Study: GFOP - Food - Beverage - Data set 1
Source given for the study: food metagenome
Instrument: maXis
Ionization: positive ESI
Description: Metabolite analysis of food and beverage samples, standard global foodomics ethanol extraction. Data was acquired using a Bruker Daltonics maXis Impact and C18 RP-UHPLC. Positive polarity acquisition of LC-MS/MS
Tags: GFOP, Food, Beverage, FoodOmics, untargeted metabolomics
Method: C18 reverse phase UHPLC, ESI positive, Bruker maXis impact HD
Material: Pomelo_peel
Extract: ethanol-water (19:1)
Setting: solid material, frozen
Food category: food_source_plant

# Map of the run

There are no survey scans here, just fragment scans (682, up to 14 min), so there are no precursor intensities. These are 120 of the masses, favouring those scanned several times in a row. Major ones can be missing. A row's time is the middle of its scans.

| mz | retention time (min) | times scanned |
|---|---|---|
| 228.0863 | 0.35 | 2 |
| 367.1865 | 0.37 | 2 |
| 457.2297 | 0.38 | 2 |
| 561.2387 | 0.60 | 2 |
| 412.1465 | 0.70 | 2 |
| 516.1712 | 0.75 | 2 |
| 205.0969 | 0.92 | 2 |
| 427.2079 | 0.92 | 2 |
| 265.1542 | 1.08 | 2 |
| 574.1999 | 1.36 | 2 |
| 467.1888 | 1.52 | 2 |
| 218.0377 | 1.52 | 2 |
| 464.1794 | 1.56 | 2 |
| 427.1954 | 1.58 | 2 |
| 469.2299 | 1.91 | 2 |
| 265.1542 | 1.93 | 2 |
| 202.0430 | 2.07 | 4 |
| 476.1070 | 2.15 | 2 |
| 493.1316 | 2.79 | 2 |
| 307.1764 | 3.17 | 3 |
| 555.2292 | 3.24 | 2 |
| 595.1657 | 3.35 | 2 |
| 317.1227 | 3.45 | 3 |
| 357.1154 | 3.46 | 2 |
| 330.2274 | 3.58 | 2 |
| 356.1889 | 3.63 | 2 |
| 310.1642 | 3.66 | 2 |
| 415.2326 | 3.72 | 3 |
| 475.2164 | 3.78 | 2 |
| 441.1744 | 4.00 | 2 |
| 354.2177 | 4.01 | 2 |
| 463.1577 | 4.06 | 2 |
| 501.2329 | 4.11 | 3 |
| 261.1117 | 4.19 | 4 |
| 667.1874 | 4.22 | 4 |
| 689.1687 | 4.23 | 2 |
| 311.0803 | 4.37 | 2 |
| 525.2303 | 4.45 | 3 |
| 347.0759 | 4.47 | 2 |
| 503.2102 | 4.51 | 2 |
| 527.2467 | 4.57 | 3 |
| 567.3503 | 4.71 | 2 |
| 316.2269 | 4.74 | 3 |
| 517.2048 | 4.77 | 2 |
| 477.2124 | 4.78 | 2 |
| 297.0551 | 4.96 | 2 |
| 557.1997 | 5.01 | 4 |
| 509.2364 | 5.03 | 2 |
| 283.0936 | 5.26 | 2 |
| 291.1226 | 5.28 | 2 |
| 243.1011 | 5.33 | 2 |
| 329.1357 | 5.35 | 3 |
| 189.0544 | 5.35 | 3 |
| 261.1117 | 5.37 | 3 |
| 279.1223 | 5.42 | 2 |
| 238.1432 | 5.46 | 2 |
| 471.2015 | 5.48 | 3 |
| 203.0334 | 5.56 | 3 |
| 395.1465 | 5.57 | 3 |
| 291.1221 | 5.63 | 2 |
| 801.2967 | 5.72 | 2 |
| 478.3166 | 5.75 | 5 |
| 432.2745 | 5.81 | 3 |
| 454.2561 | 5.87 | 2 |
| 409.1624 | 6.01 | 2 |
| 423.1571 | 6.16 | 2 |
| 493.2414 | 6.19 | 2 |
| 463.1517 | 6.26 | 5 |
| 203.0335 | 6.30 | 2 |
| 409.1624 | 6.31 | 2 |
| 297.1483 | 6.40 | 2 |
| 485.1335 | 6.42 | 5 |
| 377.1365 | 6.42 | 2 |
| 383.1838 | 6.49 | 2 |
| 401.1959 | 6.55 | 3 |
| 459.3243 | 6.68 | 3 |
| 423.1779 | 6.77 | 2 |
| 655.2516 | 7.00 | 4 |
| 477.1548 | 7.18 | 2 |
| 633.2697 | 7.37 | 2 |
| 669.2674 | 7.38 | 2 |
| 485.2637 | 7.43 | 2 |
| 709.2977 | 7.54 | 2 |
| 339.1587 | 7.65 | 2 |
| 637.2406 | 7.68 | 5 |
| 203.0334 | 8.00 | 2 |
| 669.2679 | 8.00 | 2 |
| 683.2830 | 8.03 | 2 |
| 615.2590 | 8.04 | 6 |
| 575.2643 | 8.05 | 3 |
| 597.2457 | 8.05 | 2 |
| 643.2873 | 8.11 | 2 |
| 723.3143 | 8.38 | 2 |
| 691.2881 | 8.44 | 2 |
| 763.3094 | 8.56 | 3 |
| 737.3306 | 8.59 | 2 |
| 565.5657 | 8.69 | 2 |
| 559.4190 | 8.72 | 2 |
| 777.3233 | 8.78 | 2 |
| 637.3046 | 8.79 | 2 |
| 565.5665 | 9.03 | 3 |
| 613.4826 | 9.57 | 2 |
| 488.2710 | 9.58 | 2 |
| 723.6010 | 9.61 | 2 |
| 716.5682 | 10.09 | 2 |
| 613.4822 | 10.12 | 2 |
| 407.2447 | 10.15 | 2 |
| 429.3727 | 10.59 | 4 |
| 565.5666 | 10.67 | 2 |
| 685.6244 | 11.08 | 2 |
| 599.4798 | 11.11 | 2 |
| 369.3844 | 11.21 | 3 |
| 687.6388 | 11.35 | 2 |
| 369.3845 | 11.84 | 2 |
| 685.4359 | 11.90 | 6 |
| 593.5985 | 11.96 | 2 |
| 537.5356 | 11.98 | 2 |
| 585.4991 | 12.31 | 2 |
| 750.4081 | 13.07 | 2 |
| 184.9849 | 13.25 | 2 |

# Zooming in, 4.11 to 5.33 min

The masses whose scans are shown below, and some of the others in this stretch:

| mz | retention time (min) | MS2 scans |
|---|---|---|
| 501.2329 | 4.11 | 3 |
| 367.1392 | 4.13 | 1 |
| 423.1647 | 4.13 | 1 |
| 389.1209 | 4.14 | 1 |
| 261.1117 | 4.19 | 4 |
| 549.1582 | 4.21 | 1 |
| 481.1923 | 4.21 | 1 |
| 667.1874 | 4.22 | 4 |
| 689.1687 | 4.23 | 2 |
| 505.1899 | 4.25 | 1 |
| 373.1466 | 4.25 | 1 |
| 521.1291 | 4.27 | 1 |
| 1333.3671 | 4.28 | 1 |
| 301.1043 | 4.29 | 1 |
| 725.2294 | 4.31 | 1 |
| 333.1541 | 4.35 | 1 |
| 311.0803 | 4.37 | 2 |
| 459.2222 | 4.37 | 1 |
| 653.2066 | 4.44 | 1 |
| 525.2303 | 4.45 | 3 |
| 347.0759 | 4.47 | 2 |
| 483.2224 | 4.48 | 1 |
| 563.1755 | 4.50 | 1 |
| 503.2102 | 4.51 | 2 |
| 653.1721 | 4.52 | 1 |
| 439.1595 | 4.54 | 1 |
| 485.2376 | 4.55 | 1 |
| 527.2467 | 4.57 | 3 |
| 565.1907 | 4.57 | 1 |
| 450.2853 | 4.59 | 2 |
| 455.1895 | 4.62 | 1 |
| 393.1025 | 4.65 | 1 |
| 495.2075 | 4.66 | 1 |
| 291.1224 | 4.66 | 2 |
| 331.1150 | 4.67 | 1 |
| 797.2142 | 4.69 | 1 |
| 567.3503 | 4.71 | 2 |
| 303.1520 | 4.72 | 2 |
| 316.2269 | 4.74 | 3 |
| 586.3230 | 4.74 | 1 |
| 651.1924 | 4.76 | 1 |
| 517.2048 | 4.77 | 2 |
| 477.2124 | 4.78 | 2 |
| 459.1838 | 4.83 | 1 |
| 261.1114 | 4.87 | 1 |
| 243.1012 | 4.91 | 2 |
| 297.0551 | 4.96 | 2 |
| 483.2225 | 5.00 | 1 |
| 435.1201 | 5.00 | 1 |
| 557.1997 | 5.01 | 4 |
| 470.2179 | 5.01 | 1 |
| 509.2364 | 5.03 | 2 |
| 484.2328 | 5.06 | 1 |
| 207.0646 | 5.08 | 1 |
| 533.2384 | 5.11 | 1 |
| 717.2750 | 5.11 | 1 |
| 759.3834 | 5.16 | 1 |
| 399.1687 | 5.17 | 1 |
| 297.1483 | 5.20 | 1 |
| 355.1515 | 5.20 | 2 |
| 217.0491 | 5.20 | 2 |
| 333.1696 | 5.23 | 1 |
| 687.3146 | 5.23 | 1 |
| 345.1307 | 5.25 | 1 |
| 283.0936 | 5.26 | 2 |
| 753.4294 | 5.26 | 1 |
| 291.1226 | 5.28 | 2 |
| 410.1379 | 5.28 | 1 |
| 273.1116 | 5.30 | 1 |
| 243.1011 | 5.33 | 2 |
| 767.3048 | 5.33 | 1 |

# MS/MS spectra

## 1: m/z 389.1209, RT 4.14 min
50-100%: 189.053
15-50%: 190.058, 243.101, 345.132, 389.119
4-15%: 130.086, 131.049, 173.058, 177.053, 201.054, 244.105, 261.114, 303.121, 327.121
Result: The ion is C18H22NaO8+. Another ion of the same compound would help confirm this.

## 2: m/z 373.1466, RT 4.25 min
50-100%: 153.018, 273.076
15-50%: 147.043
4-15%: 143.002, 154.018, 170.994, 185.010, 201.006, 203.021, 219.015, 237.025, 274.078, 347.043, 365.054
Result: Ion C15H26NaO9+, likely [M+Na]+ of C15H26O9; structure open. Class: Fatty Acyls. This scan alone may not settle the call.
Fragment ions:
- m/z 147.043 C9H7O2+
- m/z 153.018 C7H5O4+
Structure candidates for C15H26O9 [M+Na]+, most likely first:
- CCCCCCOC1OC(COC(=O)CC(=O)O)C(O)C(O)C1O (in silico) 16%
- not listed 84%

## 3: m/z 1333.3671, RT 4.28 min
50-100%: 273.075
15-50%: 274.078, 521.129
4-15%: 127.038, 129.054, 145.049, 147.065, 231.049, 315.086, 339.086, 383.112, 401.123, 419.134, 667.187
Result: By mass alone: 145.049 C6H9O4+, 129.054 C6H9O3+.

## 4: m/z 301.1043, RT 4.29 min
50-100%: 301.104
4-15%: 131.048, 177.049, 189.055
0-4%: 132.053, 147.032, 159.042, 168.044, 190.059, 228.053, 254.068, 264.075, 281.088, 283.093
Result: Tentatively Meranzin, COc1ccc2ccc(=O)oc2c1CC(O)C(C)(C)O (C15H18O5, [M+Na]+). Class: Coumarins and derivatives.
Fragment ions:
- m/z 131.048 C9H7O+
- m/z 159.042 C8H8NaO2+
- m/z 189.055 C11H9O3+
- m/z 283.093 C15H16NaO4+
- m/z 301.104 C15H18NaO5+ (precursor)
Structure candidates for C15H18O5 [M+Na]+, most likely first:
- Meranzin, COc1ccc2ccc(=O)oc2c1CC(O)C(C)(C)O 64%
- not listed 36%

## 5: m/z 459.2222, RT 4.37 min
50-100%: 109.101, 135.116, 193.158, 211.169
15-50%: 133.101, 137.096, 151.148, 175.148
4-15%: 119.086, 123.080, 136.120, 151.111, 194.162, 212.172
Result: Tentatively CC1=CC(=O)CC(C)(C)C1CCC(C)OC1OC(COC(=O)CC(=O)O)C(O)C(O)C1O or a related isomer (C22H34O10, [M+H]+). Class: Fatty Acyls.
Fragment ions:
- m/z 109.101 C8H13+
- m/z 119.086 C9H11+
- m/z 123.080 C8H11O+
- m/z 133.101 C10H13+
- m/z 135.116 C10H15+
- m/z 137.096 C9H13O+
- m/z 151.111 C10H15O+
- m/z 151.148 C11H19+
- m/z 175.148 C13H19+
- m/z 193.158 C13H21O+
- m/z 211.169 C13H23O2+

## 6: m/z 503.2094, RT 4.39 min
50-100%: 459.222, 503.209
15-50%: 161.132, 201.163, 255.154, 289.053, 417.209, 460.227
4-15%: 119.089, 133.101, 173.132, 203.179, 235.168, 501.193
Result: Ion C21H36NaO12+, likely [M+Na]+ of C21H36O12; structure open. This scan alone may not settle the call.
Fragment ions:
- m/z 133.101 C10H13+
- m/z 161.132 C12H17+
- m/z 173.132 C13H17+
- m/z 201.163 C15H21+
- m/z 203.179 C15H23+
- m/z 235.168 C15H23O2+
- m/z 289.053 C9H14NaO9+
- m/z 417.209 C18H34NaO9+
- m/z 503.209 C21H36NaO12+ (precursor)

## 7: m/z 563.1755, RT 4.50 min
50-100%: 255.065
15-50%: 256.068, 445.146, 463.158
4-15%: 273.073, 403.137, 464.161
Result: Ion formula probably C27H31O13+.
Fragment ions:
- m/z 255.065 C15H11O4+
- m/z 403.137 C21H23O8+
- m/z 463.158 C23H27O10+
Structure candidates for C27H30O13 [M+H]+, most likely first:
- CC1OC(OC2C(Oc3cc(O)c4c(=O)cc(-c5ccccc5)oc4c3)OC(CO)C(O)C2O)C(O)C(O)C1O 8%
- CC1OC(OCC2OC(Oc3ccc(-c4coc5cc(O)ccc5c4=O)cc3)C(O)C(O)C2O)C(O)C(O)C1O 6%
- CC1OC(OCC2OC(Oc3ccc4c(=O)c(-c5ccc(O)cc5)coc4c3)C(O)C(O)C2O)C(O)C(O)C1O 5%
- not listed 81%

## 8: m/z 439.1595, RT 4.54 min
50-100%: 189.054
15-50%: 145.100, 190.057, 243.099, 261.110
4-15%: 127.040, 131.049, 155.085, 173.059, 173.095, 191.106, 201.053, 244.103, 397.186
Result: Ion formula probably C21H27O10+.
Fragment ions:
- m/z 131.049 C9H7O+
- m/z 145.100 C11H13+
- m/z 155.085 C12H11+
- m/z 173.059 C11H9O2+
- m/z 173.095 C12H13O+
- m/z 189.054 C11H9O3+
- m/z 191.106 C12H15O2+

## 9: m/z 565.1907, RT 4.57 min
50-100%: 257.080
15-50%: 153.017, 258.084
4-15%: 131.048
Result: Tentatively CC1OC(OCC2OC(Oc3cc(O)c4c(c3)OC(c3ccccc3)CC4=O)C(O)C(O)C2O)C(O)C(O)C1O or a related isomer (C27H32O13, [M+H]+). Class: Flavonoids.
Fragment ions:
- m/z 131.048 C9H7O+
- m/z 153.017 C7H5O4+
- m/z 257.080 C15H13O4+
Structure candidates for C27H32O13 [M+H]+, most likely first:
- CC1OC(OCC2OC(Oc3cc(O)c4c(c3)OC(c3ccccc3)CC4=O)C(O)C(O)C2O)C(O)C(O)C1O 24%
- Pinocembrin 7-rhamnosylglucoside, CC1OC(OC2C(Oc3cc(O)c4c(c3)OC(c3ccccc3)CC4=O)OC(CO)C(O)C2O)C(O)C(O)C1O 17%
- CC1OC(OC2C(O)C(CO)OC(Oc3cc(O)c4c(c3)OC(c3ccccc3)CC4=O)C2O)C(O)C(O)C1O 4%
- not listed 55%

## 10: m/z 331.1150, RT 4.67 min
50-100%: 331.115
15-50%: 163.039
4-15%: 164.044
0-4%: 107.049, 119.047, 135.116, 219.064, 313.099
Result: Candidate ion formulas, none certain: C16H20NaO6+ 0.35.

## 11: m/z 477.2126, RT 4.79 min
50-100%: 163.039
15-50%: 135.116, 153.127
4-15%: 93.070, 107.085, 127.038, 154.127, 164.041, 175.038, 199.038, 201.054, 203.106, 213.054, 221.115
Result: Ion formula probably C25H33O9+.
Fragment ions:
- m/z 93.070 C7H9+
- m/z 107.085 C8H11+
- m/z 127.038 C6H7O3+
- m/z 135.116 C10H15+
- m/z 153.127 C10H17O+
- m/z 163.039 C9H7O3+
- m/z 175.038 C10H7O3+
- m/z 199.038 C12H7O3+
- m/z 201.054 C12H9O3+
- m/z 203.106 C13H15O2+
- m/z 213.054 C13H9O3+

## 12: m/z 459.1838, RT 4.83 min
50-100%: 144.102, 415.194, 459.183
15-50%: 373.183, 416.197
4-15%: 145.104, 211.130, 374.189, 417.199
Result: Ion C19H32NaO11+, likely [M+Na]+ of C19H32O11; structure open.
Fragment ions:
- m/z 211.130 C10H20NaO3+
- m/z 373.183 C16H30NaO8+
- m/z 415.194 C18H32NaO9+

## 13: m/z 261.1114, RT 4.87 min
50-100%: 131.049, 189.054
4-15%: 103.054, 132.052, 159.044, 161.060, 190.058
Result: Ion C15H17O4+, likely [M+H]+ of C15H16O4; structure open.
Fragment ions:
- m/z 103.054 C8H7+
- m/z 131.049 C9H7O+
- m/z 159.044 C10H7O2+
- m/z 161.060 C10H9O2+
- m/z 189.054 C11H9O3+
Structure candidates, most likely first:
- Meranzin, COc1ccc2ccc(=O)oc2c1CC(O)C(C)(C)O as [M+H-H2O]+ 13%
- Isomeranzin, COc1ccc2ccc(=O)oc2c1CC(=O)C(C)C as [M+H]+ 9%
- Meranzin, COc1ccc2ccc(=O)oc2c1CC1OC1(C)C as [M+H]+ 8%
- not listed 70%

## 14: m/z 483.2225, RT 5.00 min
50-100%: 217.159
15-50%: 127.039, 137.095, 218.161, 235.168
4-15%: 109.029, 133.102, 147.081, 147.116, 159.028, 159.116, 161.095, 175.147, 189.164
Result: Ion C24H35O10+, likely [M+H]+ of C24H34O10; structure open.
Fragment ions:
- m/z 109.029 C6H5O2+
- m/z 127.039 C6H7O3+
- m/z 133.102 C10H13+
- m/z 137.095 C9H13O+
- m/z 147.116 C11H15+
- m/z 159.028 C6H7O5+
- m/z 159.116 C12H15+
- m/z 161.095 C11H13O+
- m/z 189.164 C14H21+
- m/z 217.159 C15H21O+
- m/z 235.168 C15H23O2+

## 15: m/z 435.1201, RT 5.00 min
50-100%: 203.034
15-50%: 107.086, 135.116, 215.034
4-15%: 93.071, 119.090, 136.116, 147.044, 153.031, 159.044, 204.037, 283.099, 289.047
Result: Ion formula probably C23H24KO6+.
Fragment ions:
- m/z 93.071 C7H9+
- m/z 107.086 C8H11+
- m/z 135.116 C10H15+
- m/z 147.044 C9H7O2+
- m/z 153.031 C6H10KO2+
- m/z 159.044 C10H7O2+
- m/z 203.034 C11H7O4+
- m/z 215.034 C12H7O4+
- m/z 289.047 C13H14KO5+

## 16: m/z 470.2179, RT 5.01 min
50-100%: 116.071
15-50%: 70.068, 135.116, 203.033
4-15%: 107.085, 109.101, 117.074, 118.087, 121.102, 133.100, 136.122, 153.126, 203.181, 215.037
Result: Ion C26H32NO7+, likely [M+H]+ of C26H31NO7; structure open.
Fragment ions:
- m/z 107.085 C8H11+
- m/z 109.101 C8H13+
- m/z 116.071 C5H10NO2+
- m/z 121.102 C9H13+
- m/z 133.100 C10H13+
- m/z 135.116 C10H15+
- m/z 203.033 C11H7O4+

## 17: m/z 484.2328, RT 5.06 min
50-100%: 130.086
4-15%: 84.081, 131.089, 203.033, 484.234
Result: By mass alone: 130.086 C6H12NO2+. Candidate ion formulas, none certain: C22H39NNaO7S+ 0.11.

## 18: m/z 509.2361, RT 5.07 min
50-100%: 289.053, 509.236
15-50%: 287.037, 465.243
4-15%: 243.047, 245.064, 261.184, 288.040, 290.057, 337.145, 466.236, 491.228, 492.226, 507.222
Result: Ion C24H38NaO10+, likely [M+Na]+ of C24H38O10; structure open.
Fragment ions:
- m/z 243.047 C8H12NaO7+
- m/z 245.064 C10H13O7+
- m/z 261.184 C17H25O2+
- m/z 287.037 C9H12NaO9+
- m/z 289.053 C9H14NaO9+
- m/z 337.145 C12H26NaO9+
- m/z 509.236 C24H38NaO10+ (precursor)

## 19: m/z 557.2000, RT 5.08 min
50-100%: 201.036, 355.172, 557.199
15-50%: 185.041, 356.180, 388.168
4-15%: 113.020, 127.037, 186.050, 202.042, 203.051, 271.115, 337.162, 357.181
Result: Ion formula probably C27H34NaO11+.
Fragment ions:
- m/z 127.037 C4H8NaO3+
- m/z 185.041 C6H10NaO5+
- m/z 201.036 C6H10NaO6+
- m/z 203.051 C6H12NaO6+
- m/z 271.115 C11H20NaO6+
- m/z 337.162 C16H26NaO6+
- m/z 355.172 C16H28NaO7+
- m/z 557.199 C27H34NaO11+ (precursor)
Structure candidates for C27H34O11 [M+Na]+, most likely first:
- CC(=CCOc1c2ccoc2cc2oc(=O)ccc12)CCC(OC1OC(CO)C(O)C(O)C1O)C(C)(C)O 10%
- not listed 90%

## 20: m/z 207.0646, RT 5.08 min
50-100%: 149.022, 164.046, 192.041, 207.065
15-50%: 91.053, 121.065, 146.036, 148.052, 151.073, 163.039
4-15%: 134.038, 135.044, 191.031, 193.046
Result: [M+H]+ of C11H10O4, probably Citropten, COc1cc(OC)c2ccc(=O)oc2c1.
Fragment ions:
- m/z 91.053 C7H7+
- m/z 121.065 C8H9O+
- m/z 135.044 C8H7O2+
- m/z 146.036 C9H6O2+•
- m/z 148.052 C9H8O2+•
- m/z 149.022 C8H5O3+
- m/z 163.039 C9H7O3+
- m/z 164.046 C9H8O3+•
- m/z 192.041 C10H8O4+•
- m/z 207.065 C11H11O4+ (precursor)
Structure candidates for C11H10O4 [M+H]+, most likely first:
- Citropten, COc1cc(OC)c2ccc(=O)oc2c1 82%
- not listed 18%

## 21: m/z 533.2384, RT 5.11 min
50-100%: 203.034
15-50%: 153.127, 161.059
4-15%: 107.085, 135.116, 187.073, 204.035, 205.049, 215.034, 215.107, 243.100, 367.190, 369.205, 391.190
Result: Ion formula probably C28H37O10+.
Fragment ions:
- m/z 107.085 C8H11+
- m/z 135.116 C10H15+
- m/z 153.127 C10H17O+
- m/z 161.059 C10H9O2+
- m/z 203.034 C11H7O4+
- m/z 205.049 C11H9O4+
- m/z 215.034 C12H7O4+
- m/z 215.107 C14H15O2+
- m/z 367.190 C23H27O4+
- m/z 369.205 C23H29O4+
- m/z 391.190 C25H27O4+

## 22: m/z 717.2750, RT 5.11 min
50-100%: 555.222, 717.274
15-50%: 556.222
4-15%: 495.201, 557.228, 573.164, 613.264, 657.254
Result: Ion C34H46NaO15+, likely [M+Na]+ of C34H46O15; structure open.
Fragment ions:
- m/z 495.201 C28H31O8+
- m/z 555.222 C30H35O10+
- m/z 613.264 C33H41O11+
- m/z 657.254 C34H41O13+
- m/z 717.274 C34H46NaO15+ (precursor)
Structure candidates for C34H46O15 [M+Na]+, most likely first:
- Nomilin glucoside, CC(=O)OC1CC(=O)OC(C)(C)C2CC(=O)C3(C)C(CCC(C)(C(OC4OC(CO)C(O)C(O)C4O)c4ccoc4)C34OC4C(=O)O)C12C 23%
- CC(=O)OC(CC(=O)O)C1(C)C(C(C)(C)OC2OC(CO)C(O)C(O)C2O)CC(=O)C2(C)C1CCC1(C)C(c3ccoc3)OC(=O)C3OC312 4%
- not listed 73%

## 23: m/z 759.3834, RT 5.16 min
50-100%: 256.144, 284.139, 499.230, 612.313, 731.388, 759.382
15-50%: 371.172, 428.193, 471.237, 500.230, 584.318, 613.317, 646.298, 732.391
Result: Formula C36H51FN8O9 ([M+H]+), rings plus double bonds: 15. No structure assigned.
Fragment ions:
- m/z 256.144 C15H18N3O+
- m/z 284.139 C16H18N3O2+
- m/z 731.388 C35H52FN8O8+
- m/z 759.382 C36H52FN8O9+ (precursor)

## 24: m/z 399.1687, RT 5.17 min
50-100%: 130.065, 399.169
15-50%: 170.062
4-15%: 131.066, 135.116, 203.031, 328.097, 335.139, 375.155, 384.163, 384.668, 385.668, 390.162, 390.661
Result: By mass alone: 135.116 C10H15+, 130.065 C9H8N+.

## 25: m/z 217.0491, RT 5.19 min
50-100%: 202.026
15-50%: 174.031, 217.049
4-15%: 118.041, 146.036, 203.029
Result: Likely Bergapten, COc1c2ccoc2cc2oc(=O)ccc12 or a close isomer (C12H8O4, [M+H]+). Class: Coumarins and derivatives.
Fragment ions:
- m/z 174.031 C10H6O3+•
- m/z 202.026 C11H6O4+•
- m/z 217.049 C12H9O4+ (precursor)
Structure candidates for C12H8O4 [M+H]+, most likely first:
- Bergapten, COc1c2ccoc2cc2oc(=O)ccc12 46%
- methoxsalen, COc1c2occc2cc2ccc(=O)oc12 6%
- 4-methoxyfuro[2,3-f]chromen-7-one, COc1cc2oc(=O)ccc2c2occc12 6%
- not listed 42%

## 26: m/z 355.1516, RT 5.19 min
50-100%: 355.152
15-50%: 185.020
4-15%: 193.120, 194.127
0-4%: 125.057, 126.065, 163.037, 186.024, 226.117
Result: Tentatively Marmin, CC(=CCOc1ccc2ccc(=O)oc2c1)CCC(O)C(C)(C)O (C19H24O5, [M+Na]+).
Fragment ions:
- m/z 125.057 C5H10NaO2+
- m/z 185.020 C9H6NaO3+
- m/z 193.120 C10H18NaO2+
- m/z 355.152 C19H24NaO5+ (precursor)
Structure candidates for C19H24O5 [M+Na]+, most likely first:
- Marmin, CC(=CCOc1ccc2ccc(=O)oc2c1)CCC(O)C(C)(C)O 66%
- not listed 34%

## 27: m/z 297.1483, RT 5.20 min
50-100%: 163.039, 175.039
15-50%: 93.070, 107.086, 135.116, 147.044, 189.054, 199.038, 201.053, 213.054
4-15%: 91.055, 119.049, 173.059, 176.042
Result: The ion is C19H21O3+.
Fragment ions:
- m/z 93.070 C7H9+
- m/z 107.086 C8H11+
- m/z 119.049 C8H7O+
- m/z 135.116 C10H15+
- m/z 147.044 C9H7O2+
- m/z 163.039 C9H7O3+
- m/z 173.059 C11H9O2+
- m/z 175.039 C10H7O3+
- m/z 189.054 C11H9O3+
- m/z 199.038 C12H7O3+
- m/z 213.054 C13H9O3+

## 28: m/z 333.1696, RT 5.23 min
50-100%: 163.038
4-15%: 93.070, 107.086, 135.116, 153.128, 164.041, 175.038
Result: Comes out with scan 26, and the two masses fit one molecule, C19H24O5, as [M+Na]+ there and [M+H]+ here. Tentatively Marmin, CC(=CCOc1ccc2ccc(=O)oc2c1)CCC(O)C(C)(C)O (C19H24O5, [M+H]+).
Fragment ions:
- m/z 93.070 C7H9+
- m/z 107.086 C8H11+
- m/z 135.116 C10H15+
- m/z 153.128 C10H17O+
- m/z 163.038 C9H7O3+
- m/z 175.038 C10H7O3+
Structure candidates for C19H24O5 [M+H]+, most likely first:
- Marmin, CC(=CCOc1ccc2ccc(=O)oc2c1)CCC(O)C(C)(C)O 62%
- not listed 38%

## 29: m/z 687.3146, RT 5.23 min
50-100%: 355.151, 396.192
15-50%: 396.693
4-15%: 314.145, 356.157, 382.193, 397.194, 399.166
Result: Appears at about the same time as scan 26, and the two masses fit one molecule, C19H24O5, as [M+Na]+ there and [2M+Na]+ here. Tentatively Marmin, CC(=CCOc1ccc2ccc(=O)oc2c1)CCC(O)C(C)(C)O (C19H24O5, [2M+Na]+). Another ion of the same compound would help confirm this.
Fragment ions:
- m/z 355.151 C19H24NaO5+
- m/z 396.192 C24H28O5+•

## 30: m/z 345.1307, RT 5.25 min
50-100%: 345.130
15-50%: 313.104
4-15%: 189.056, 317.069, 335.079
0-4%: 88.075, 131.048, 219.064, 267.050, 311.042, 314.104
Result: Neutral losses: CH4O to 313.104. By mass alone: 88.075 C4H10NO+.

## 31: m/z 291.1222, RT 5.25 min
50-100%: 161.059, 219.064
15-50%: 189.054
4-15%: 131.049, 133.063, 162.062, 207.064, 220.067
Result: Ion C16H19O5+, likely [M+H]+ of C16H18O5; structure open.
Fragment ions:
- m/z 131.049 C9H7O+
- m/z 161.059 C10H9O2+
- m/z 189.054 C11H9O3+
- m/z 207.064 C11H11O4+
- m/z 219.064 C12H11O4+
Structure candidates, most likely first:
- Isosibiricin, COc1cc(OC)c2ccc(=O)oc2c1CC(=O)C(C)C as [M+H]+ 15%
- Sibiricin, COc1cc(OC)c2ccc(=O)oc2c1CC1OC1(C)C as [M+H]+ 4%
- Isomexoticin, COc1cc(OC)c2ccc(=O)oc2c1CC(O)C(C)(C)O as [M+H-H2O]+ 3%
- not listed 78%

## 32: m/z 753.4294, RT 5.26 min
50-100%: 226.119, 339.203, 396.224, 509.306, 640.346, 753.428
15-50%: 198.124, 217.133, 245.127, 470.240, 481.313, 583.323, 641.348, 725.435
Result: Ion C38H57N8O8+, likely [M+H]+ of C38H56N8O8; structure open.
Fragment ions:
- m/z 198.124 C9H16N3O2+
- m/z 217.133 C13H17N2O+
- m/z 226.119 C10H16N3O3+
- m/z 245.127 C14H17N2O2+
- m/z 396.224 C18H30N5O5+
- m/z 470.240 C24H32N5O5+
- m/z 481.313 C23H41N6O5+
- m/z 583.323 C30H43N6O6+
- m/z 725.435 C37H57N8O7+
- m/z 753.428 C38H57N8O8+ (precursor)

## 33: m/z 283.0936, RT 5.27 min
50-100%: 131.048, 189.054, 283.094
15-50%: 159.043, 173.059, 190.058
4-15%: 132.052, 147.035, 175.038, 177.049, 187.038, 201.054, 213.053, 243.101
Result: Ion C15H16NaO4+, likely [M+Na]+ of C15H16O4; structure open. Class: Coumarins and derivatives.
Fragment ions:
- m/z 131.048 C9H7O+
- m/z 159.043 C10H7O2+
- m/z 173.059 C11H9O2+
- m/z 175.038 C10H7O3+
- m/z 187.038 C11H7O3+
- m/z 189.054 C11H9O3+
- m/z 201.054 C12H9O3+
- m/z 243.101 C15H15O3+
- m/z 283.094 C15H16NaO4+ (precursor)
Structure candidates for C15H16O4 [M+Na]+, most likely first:
- Meranzin, COc1ccc2ccc(=O)oc2c1CC1OC1(C)C 27%
- Auraptenol, C=C(C)C(O)Cc1c(OC)ccc2ccc(=O)oc12 18%
- Micromarin F, COc1ccc2ccc(=O)oc2c1CC=C(C)CO 7%
- 8-(1-hydroxy-3-methylbut-2-en-2-yl)-7-methoxychromen-2-one, COc1ccc2ccc(=O)oc2c1C(CO)=C(C)C 4%
- not listed 44%

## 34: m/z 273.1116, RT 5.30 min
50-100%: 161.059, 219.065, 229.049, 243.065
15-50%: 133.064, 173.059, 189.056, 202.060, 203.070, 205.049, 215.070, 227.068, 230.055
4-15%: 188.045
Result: The ion is C16H17O4+.
Fragment ions:
- m/z 133.064 C9H9O+
- m/z 161.059 C10H9O2+
- m/z 173.059 C11H9O2+
- m/z 203.070 C12H11O3+
- m/z 205.049 C11H9O4+
- m/z 215.070 C13H11O3+
- m/z 219.065 C12H11O4+
- m/z 229.049 C13H9O4+
- m/z 243.065 C14H11O4+

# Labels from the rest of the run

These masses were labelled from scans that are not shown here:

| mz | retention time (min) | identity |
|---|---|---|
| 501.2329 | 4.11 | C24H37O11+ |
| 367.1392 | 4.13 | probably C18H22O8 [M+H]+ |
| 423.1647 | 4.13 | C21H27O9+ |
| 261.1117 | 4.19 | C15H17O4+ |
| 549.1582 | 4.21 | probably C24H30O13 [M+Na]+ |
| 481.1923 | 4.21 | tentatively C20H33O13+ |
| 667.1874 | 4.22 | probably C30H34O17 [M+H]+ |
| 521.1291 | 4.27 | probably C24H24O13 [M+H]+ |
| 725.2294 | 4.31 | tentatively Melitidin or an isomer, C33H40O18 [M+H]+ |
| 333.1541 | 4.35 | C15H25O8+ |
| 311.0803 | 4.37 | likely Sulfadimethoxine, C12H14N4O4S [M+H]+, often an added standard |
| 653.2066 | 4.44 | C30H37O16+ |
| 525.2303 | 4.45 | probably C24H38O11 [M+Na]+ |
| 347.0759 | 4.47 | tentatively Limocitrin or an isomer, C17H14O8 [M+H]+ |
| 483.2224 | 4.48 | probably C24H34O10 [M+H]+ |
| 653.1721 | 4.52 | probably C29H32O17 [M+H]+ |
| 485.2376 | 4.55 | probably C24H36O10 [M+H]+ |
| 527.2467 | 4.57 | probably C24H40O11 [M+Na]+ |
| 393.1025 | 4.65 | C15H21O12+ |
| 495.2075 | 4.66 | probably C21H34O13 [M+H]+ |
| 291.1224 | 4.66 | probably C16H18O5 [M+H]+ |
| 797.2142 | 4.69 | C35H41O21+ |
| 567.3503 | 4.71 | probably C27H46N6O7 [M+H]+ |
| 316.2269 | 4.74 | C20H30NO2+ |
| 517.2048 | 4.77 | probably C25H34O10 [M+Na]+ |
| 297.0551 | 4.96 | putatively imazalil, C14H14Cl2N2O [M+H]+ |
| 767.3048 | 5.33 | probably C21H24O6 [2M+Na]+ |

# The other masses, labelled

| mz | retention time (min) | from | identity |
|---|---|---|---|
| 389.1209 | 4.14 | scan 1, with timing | probably [M+Na]+ of the molecule that gives 367.1392 (C18H22O8) |
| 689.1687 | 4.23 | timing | probably [M+Na]+ of the molecule that gives 667.1874 (C30H34O17) |
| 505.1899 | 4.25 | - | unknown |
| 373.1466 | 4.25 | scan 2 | probably C15H26O9 [M+Na]+ |
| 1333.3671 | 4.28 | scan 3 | unknown |
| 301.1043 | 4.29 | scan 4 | tentatively Meranzin, C15H18O5 [M+Na]+ |
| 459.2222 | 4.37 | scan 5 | tentatively CC1=CC(=O)CC(C)(C)C1CCC(C)OC1OC(COC(=O)CC(=O)O)C(O)C(O)C1O or an isomer, C22H34O10 [M+H]+ |
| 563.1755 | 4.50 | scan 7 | tentatively C27H31O13+ |
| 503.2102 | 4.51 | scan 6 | probably C21H36O12 [M+Na]+ |
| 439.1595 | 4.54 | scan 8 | tentatively C21H27O10+ |
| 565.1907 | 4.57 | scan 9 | tentatively CC1OC(OCC2OC(Oc3cc(O)c4c(c3)OC(c3ccccc3)CC4=O)C(O)C(O)C2O)C(O)C(O)C1O or an isomer, C27H32O13 [M+H]+ |
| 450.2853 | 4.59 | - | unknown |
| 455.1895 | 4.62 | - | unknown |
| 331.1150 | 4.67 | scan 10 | unknown |
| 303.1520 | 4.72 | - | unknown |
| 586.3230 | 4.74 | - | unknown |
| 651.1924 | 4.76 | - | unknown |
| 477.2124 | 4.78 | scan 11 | tentatively C25H33O9+ |
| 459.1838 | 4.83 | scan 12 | probably C19H32O11 [M+Na]+ |
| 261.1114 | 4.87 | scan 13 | probably C15H16O4 [M+H]+ |
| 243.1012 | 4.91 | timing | probably [M+H-H2O]+ of the molecule that gives 261.1114 (C15H16O4) |
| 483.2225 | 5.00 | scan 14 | probably C24H34O10 [M+H]+ |
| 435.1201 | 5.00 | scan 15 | tentatively C23H24KO6+ |
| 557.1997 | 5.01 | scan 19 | tentatively C27H34NaO11+ |
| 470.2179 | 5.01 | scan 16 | probably C26H31NO7 [M+H]+ |
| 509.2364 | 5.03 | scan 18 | probably C24H38O10 [M+Na]+ |
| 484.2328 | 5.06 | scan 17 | unknown |
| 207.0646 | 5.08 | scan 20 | likely Citropten, C11H10O4 [M+H]+ |
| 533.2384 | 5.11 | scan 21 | tentatively C28H37O10+ |
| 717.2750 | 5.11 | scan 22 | probably C34H46O15 [M+Na]+ |
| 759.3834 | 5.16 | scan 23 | probably C36H51FN8O9 [M+H]+ |
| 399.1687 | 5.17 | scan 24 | unknown |
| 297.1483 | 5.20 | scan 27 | C19H21O3+ |
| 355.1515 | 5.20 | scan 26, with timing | probably [M+Na]+ of the molecule that gives 333.1696 (tentatively Marmin) |
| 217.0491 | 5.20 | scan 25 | likely Bergapten or an isomer, C12H8O4 [M+H]+ |
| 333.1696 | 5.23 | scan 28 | tentatively Marmin, C19H24O5 [M+H]+ |
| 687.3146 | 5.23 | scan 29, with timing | probably [2M+Na]+ of the molecule that gives 333.1696 (tentatively Marmin) |
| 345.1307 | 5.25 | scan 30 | unknown |
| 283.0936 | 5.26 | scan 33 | probably C15H16O4 [M+Na]+ |
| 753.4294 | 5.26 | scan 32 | probably C38H56N8O8 [M+H]+ |
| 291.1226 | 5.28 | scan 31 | probably C16H18O5 [M+H]+ |
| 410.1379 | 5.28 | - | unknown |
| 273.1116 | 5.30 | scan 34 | C16H17O4+ |
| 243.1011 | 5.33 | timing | probably [M+H-H2O]+ of the molecule that gives 283.0936 (C15H16O4) |

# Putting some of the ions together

- At 4.13 min, 2 masses probably come from one molecule, C18H22O8: 367.1392 [M+H]+ and 389.1209 [M+Na]+.
- At 4.22 min, 2 masses probably come from one molecule, C30H34O17: 667.1874 [M+H]+ and 689.1687 [M+Na]+.
- At 4.87 min, 2 masses probably come from one molecule, C15H16O4: 261.1114 [M+H]+ and 243.1012 [M+H-H2O]+.
- At 5.23 min, 3 masses probably come from one molecule, tentatively Marmin (C19H24O5): 333.1696 [M+H]+, 355.1515 [M+Na]+ and 687.3146 [2M+Na]+.
- At 5.26 min, 2 masses probably come from one molecule, C15H16O4: 283.0936 [M+Na]+ and 243.1011 [M+H-H2O]+.